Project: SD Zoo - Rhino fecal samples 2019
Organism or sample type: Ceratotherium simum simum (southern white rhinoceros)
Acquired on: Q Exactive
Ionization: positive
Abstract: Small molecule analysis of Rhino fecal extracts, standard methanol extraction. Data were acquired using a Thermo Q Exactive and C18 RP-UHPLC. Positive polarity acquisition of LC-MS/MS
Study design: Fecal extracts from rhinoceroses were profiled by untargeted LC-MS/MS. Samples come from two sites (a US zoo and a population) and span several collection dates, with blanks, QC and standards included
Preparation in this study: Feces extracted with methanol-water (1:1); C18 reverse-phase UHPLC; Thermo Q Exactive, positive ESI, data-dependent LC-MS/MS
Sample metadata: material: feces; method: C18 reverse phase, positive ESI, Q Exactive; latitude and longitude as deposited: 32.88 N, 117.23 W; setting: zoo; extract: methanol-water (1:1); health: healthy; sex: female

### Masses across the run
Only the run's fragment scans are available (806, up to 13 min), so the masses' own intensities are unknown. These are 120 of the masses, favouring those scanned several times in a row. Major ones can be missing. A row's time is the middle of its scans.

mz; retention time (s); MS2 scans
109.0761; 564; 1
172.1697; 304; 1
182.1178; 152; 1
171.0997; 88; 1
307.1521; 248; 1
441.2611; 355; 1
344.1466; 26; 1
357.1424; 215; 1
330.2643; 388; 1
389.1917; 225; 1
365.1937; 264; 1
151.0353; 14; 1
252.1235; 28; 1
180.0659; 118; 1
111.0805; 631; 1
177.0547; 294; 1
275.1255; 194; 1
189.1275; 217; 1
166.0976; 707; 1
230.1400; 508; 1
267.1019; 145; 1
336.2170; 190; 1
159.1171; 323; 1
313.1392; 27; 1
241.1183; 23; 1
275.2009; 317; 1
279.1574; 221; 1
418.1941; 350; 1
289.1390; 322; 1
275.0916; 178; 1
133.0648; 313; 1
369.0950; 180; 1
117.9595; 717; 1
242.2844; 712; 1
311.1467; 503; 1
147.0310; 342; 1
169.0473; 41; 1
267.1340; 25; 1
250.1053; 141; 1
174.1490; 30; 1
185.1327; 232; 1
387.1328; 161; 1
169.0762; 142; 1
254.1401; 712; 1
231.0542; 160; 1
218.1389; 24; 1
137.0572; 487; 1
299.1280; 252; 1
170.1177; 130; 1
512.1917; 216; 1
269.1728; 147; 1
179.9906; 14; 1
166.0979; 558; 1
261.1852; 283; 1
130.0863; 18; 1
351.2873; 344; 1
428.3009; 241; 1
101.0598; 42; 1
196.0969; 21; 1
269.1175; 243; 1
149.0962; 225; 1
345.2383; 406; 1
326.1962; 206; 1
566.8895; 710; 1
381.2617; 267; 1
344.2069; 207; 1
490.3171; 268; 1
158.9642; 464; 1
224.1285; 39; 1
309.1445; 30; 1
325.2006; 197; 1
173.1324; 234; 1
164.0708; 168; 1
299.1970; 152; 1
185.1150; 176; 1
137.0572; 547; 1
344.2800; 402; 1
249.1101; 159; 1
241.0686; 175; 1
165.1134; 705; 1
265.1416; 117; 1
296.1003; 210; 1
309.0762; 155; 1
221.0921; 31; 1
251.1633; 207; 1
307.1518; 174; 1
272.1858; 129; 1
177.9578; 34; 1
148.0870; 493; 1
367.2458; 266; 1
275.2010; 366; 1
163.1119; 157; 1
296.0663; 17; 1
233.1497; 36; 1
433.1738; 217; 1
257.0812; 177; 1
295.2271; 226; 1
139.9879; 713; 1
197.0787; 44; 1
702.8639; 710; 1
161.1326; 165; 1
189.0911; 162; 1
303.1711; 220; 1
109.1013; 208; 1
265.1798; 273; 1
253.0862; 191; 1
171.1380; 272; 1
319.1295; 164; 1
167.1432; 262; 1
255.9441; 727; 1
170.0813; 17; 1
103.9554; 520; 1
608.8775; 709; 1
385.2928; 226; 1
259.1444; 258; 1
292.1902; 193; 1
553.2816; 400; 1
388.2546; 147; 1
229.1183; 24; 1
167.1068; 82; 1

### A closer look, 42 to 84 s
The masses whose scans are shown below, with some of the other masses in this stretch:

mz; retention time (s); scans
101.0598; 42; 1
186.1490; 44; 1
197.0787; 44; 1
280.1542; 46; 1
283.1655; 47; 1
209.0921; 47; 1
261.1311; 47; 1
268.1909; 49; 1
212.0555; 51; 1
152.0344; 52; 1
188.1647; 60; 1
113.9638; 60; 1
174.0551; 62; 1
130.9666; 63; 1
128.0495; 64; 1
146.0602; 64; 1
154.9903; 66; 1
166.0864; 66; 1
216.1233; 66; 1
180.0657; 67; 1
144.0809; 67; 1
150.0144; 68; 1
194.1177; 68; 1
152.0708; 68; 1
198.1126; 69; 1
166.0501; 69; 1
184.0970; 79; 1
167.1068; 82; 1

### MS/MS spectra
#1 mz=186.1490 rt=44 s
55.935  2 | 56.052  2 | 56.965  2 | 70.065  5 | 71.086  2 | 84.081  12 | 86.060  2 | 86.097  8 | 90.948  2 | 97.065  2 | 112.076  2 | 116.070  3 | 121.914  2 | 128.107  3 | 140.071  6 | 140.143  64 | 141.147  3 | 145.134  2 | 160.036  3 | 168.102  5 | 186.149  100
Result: C10H20NO2+; most likely C10H19NO2 as [M+H]+. No structure assigned.
Peak formulas, by exact mass:
- m/z 186.149 precursor
- m/z 140.143 C9H18N+ (loss of CH2O2)
- m/z 128.107 C7H14NO+ (loss of C3H6O)
- m/z 116.070 C5H10NO2+ (loss of C5H10)
- m/z 86.097 C5H12N+
- m/z 84.081 C5H10N+
- m/z 70.065 C4H8N+

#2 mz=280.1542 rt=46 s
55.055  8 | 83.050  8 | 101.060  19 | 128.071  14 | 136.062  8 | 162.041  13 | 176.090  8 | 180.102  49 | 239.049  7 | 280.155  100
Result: Ion formula probably C15H22NO4+.
Peak formulas, by exact mass:
- m/z 280.155 precursor
- m/z 180.102 C10H14NO2+
- m/z 128.071 C6H10NO2+
- m/z 101.060 C5H9O2+
- m/z 83.050 C5H7O+
- m/z 55.055 C4H7+

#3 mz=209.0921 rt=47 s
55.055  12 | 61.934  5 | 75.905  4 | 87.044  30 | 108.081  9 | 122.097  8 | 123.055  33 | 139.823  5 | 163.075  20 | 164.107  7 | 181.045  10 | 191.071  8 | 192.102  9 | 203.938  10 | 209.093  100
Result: C10H13N2O3+; most likely C10H12N2O3 as [M+H]+. No structure assigned.
Peak formulas, by exact mass:
- m/z 209.093 precursor
- m/z 123.055 C6H7N2O+ (loss of C4H6O2)
- m/z 122.097 C8H12N+ (loss of C2HNO3)
- m/z 108.081 C7H10N+
- m/z 87.044 C4H7O2+
- m/z 55.055 C4H7+

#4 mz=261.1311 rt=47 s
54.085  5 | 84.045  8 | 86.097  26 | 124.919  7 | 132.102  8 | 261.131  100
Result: By mass alone: 132.102 C6H14NO2+, 86.097 C5H12N+, 84.045 C4H6NO+. Formula: undetermined. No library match.

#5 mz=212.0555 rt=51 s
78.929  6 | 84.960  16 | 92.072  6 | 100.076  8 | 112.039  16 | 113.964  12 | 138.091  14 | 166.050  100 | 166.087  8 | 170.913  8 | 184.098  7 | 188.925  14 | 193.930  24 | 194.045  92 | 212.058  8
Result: C9H10NO5+; most likely C9H9NO5 as [M+H]+. No structure assigned.
Peak formulas, by exact mass:
- m/z 212.058 precursor
- m/z 194.045 C9H8NO4+ (loss of H2O)
- m/z 166.050 C8H8NO3+ (loss of CH2O2)
- m/z 112.039 C5H6NO2+
Structure candidates for C9H9NO5 [M+H]+, most likely first:
- 35% DIMBOA, COc1ccc2c(c1)OC(O)C(=O)N2O
- 4% 4-(3,5-dihydroxy-2-pyridinyl)-4-oxobutanoic acid, O=C(O)CCC(=O)c1ncc(O)cc1O
- 3% O=C(O)CNc1cc(C(=O)O)ccc1O (in silico)
- 58% none of these

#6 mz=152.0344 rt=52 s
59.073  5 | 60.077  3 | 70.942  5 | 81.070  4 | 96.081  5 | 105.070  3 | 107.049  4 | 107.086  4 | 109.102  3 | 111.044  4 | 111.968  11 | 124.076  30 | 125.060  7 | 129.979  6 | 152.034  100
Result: Formula: undetermined. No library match.

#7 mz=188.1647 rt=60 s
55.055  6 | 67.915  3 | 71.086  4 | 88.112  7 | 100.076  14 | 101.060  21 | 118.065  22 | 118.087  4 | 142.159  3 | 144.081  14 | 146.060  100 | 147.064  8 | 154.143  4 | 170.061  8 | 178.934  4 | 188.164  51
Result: C10H22NO2+; most likely C10H21NO2 as [M+H]+. No structure assigned. Some main peaks are unassigned, so the spectrum may be mixed.

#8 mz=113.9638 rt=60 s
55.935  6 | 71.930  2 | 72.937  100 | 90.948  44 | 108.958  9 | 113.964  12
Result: Reads as iron adduct ion (FeC2H4NO+).

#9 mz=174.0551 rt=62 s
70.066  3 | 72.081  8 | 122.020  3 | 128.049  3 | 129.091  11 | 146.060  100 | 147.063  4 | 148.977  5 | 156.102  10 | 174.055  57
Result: C10H8NO2+; most likely C10H7NO2 as [M+H]+. No structure assigned.
Peak formulas, by exact mass:
- m/z 174.055 precursor
- m/z 146.060 C9H8NO+ (loss of CO)
Structure candidates for C10H7NO2 [M+H]+, most likely first:
- 24% 2-quinolinecarboxylic acid, O=C(O)c1ccc2ccccc2n1
- 76% none of these

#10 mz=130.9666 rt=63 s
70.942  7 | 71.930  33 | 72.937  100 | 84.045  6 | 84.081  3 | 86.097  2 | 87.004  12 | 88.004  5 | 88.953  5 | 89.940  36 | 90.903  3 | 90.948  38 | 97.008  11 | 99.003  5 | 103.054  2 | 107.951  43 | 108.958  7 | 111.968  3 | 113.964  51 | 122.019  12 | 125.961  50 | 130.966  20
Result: Reads as inorganic or metal-containing ion.

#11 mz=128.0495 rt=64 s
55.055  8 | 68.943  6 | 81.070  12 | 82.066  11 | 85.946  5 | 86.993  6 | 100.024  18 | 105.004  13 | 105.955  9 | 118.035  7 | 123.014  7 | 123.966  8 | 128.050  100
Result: Ion formula C9H6N+; adduct and structure open. Another ion of the same compound would help confirm this.

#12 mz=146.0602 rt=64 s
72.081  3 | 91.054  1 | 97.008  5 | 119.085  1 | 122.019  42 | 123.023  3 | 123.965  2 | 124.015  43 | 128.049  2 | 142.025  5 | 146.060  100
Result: Ion formula C9H8NO+; adduct and structure open.

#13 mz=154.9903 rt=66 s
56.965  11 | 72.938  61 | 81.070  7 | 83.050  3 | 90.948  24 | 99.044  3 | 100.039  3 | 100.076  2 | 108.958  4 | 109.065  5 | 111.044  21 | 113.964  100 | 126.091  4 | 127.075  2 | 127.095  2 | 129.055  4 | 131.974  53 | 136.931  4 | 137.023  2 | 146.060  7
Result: Reads as inorganic or metal-containing ion.

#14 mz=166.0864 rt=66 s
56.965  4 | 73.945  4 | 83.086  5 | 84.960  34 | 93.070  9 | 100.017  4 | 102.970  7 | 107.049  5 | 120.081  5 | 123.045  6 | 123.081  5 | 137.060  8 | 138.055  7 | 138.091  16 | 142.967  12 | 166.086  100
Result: C9H12NO2+; most likely C9H11NO2 as [M+H]+. No structure assigned.
Peak formulas, by exact mass:
- m/z 166.086 precursor
- m/z 138.091 C8H12NO+ (loss of CO)
- m/z 138.055 C7H8NO2+ (loss of C2H4)
- m/z 137.060 C8H9O2+ (loss of CH3N)
- m/z 123.081 C8H11O+ (loss of HNCO)
- m/z 123.045 C7H7O2+ (loss of C2H5N)
- m/z 120.081 C8H10N+ (loss of CH2O2)
- m/z 107.049 C7H7O+ (loss of C2H5NO)
- m/z 93.070 C7H9+ (loss of C2H3NO2)
- m/z 83.086 C6H11+ (loss of C3HNO2)
Structure candidates for C9H11NO2 [M+H]+, most likely first:
- 7% 6-oxo-5-prop-2-enyl-1,2-dihydropyridine-5-carbaldehyde, C=CCC1(C=O)C=CCNC1=O
- 4% 5-ethyl-6-methylpyridine-2-carboxylic acid, CCc1ccc(C(=O)O)nc1C
- 89% none of these

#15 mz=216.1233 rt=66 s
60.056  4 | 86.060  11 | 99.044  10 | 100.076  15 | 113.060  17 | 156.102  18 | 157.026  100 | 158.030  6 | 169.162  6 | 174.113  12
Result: Ion formula probably C10H18NO4+. Some main peaks are unassigned, so the spectrum may be mixed.

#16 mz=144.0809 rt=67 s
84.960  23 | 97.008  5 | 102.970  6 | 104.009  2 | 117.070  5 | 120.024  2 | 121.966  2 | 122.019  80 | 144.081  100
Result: Ion formula probably C10H10N+. May be an in-source fragment. Some main peaks are unassigned, so the spectrum may be mixed.

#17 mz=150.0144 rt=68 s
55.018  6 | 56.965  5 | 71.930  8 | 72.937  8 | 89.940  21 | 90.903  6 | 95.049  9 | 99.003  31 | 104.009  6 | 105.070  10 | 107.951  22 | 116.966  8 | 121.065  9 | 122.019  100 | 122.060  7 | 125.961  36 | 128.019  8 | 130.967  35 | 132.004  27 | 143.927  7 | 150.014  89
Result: Mass differences fit H2O to 132.004, CO to 122.019. Formula: undetermined. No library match.

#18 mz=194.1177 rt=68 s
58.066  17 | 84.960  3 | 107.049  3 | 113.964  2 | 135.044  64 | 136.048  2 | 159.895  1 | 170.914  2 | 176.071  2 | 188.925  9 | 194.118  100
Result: [M]+ of C11H16NO2; best candidate, uncertain: (4-carboxyphenyl)methyl-trimethylazanium, C[N+](C)(C)Cc1ccc(C(=O)O)cc1.
Peak formulas, by exact mass:
- m/z 194.118 precursor
- m/z 135.044 C8H7O2+ (loss of C3H9N)
- m/z 107.049 C7H7O+ (loss of C4H9NO)
- m/z 58.066 C3H8N+
Structure candidates for C11H16NO2 [M]+, most likely first:
- 56% (4-carboxyphenyl)methyl-trimethylazanium, C[N+](C)(C)Cc1ccc(C(=O)O)cc1
- 6% (3-carboxyphenyl)methyl-trimethylazanium, C[N+](C)(C)Cc1cccc(C(=O)O)c1
- 38% none of these

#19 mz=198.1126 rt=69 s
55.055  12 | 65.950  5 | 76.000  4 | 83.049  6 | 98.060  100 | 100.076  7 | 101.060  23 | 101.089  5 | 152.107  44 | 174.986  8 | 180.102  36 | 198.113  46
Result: Ion formula C10H16NO3+; adduct and structure open.
Peak formulas, by exact mass:
- m/z 198.113 precursor
- m/z 180.102 C10H14NO2+ (loss of H2O)
- m/z 152.107 C9H14NO+ (loss of CH2O2)
- m/z 101.060 C5H9O2+ (loss of C5H7NO)
- m/z 100.076 C5H10NO+ (loss of C5H6O2)
- m/z 98.060 C5H8NO+
- m/z 83.049 C5H7O+
- m/z 55.055 C4H7+
Structure candidates for C10H15NO3 [M+H]+, most likely first:
- 24% 5-(pent-4-ynoylamino)pentanoic acid, C#CCCC(=O)NCCCCC(=O)O
- 76% none of these

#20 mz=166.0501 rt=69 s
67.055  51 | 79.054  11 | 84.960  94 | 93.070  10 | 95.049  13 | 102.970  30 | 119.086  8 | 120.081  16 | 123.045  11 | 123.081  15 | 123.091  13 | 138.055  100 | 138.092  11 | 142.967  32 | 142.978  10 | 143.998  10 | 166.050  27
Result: Ion formula C8H8NO3+; adduct and structure open.

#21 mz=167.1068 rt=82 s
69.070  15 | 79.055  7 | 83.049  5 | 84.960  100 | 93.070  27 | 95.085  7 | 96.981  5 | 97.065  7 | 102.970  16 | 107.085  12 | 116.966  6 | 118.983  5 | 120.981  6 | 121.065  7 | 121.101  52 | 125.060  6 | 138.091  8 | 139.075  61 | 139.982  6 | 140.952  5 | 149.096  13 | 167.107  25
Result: Ion formula C10H15O2+; adduct and structure open.
Peak formulas, by exact mass:
- m/z 167.107 precursor
- m/z 149.096 C10H13O+ (loss of H2O)
- m/z 139.075 C8H11O2+ (loss of C2H4)
- m/z 125.060 C7H9O2+ (loss of C3H6)
- m/z 121.101 C9H13+ (loss of CH2O2)
- m/z 121.065 C8H9O+ (loss of C2H6O)
- m/z 107.085 C8H11+ (loss of C2H4O2)
- m/z 97.065 C6H9O+ (loss of C4H6O)
- m/z 95.085 C7H11+ (loss of C3H4O2)
- m/z 93.070 C7H9+ (loss of C3H6O2)
- m/z 83.049 C5H7O+ (loss of C5H8O)
- m/z 79.055 C6H7+ (loss of C4H8O2)
- m/z 69.070 C5H9+ (loss of C5H6O2)

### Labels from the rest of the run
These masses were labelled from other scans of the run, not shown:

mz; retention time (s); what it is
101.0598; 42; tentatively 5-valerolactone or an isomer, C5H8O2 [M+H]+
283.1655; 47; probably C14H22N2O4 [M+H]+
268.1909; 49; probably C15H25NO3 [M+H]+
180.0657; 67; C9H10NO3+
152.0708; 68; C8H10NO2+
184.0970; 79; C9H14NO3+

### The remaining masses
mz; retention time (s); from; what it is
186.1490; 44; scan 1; probably C10H19NO2 [M+H]+
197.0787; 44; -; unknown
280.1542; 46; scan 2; tentatively C15H22NO4+
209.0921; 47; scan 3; probably C10H12N2O3 [M+H]+
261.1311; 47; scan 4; unknown
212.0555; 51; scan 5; probably C9H9NO5 [M+H]+
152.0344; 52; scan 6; unknown
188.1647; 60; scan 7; probably C10H21NO2 [M+H]+ (the spectrum may be mixed)
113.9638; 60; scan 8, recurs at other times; probably an iron adduct ion (perhaps background, or a peak's tail)
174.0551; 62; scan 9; probably C10H7NO2 [M+H]+
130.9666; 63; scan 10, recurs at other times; probably an inorganic or metal-containing ion (perhaps background, or a peak's tail)
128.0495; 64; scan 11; probably C9H6N+
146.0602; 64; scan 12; probably C9H8NO+
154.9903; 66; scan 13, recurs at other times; probably an inorganic or metal-containing ion (perhaps background, or a peak's tail)
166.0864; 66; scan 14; probably C9H11NO2 [M+H]+
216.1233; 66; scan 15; tentatively C10H18NO4+ (the spectrum may be mixed)
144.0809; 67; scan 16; tentatively C10H10N+ (the spectrum may be mixed)
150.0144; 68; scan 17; unknown
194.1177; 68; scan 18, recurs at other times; tentatively (4-carboxyphenyl)methyl-trimethylazanium, C11H16NO2 [M]+, usually a lab contaminant (perhaps background, or a peak's tail)
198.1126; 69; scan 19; C10H16NO3+
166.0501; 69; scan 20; probably C8H8NO3+
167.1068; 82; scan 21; C10H15O2+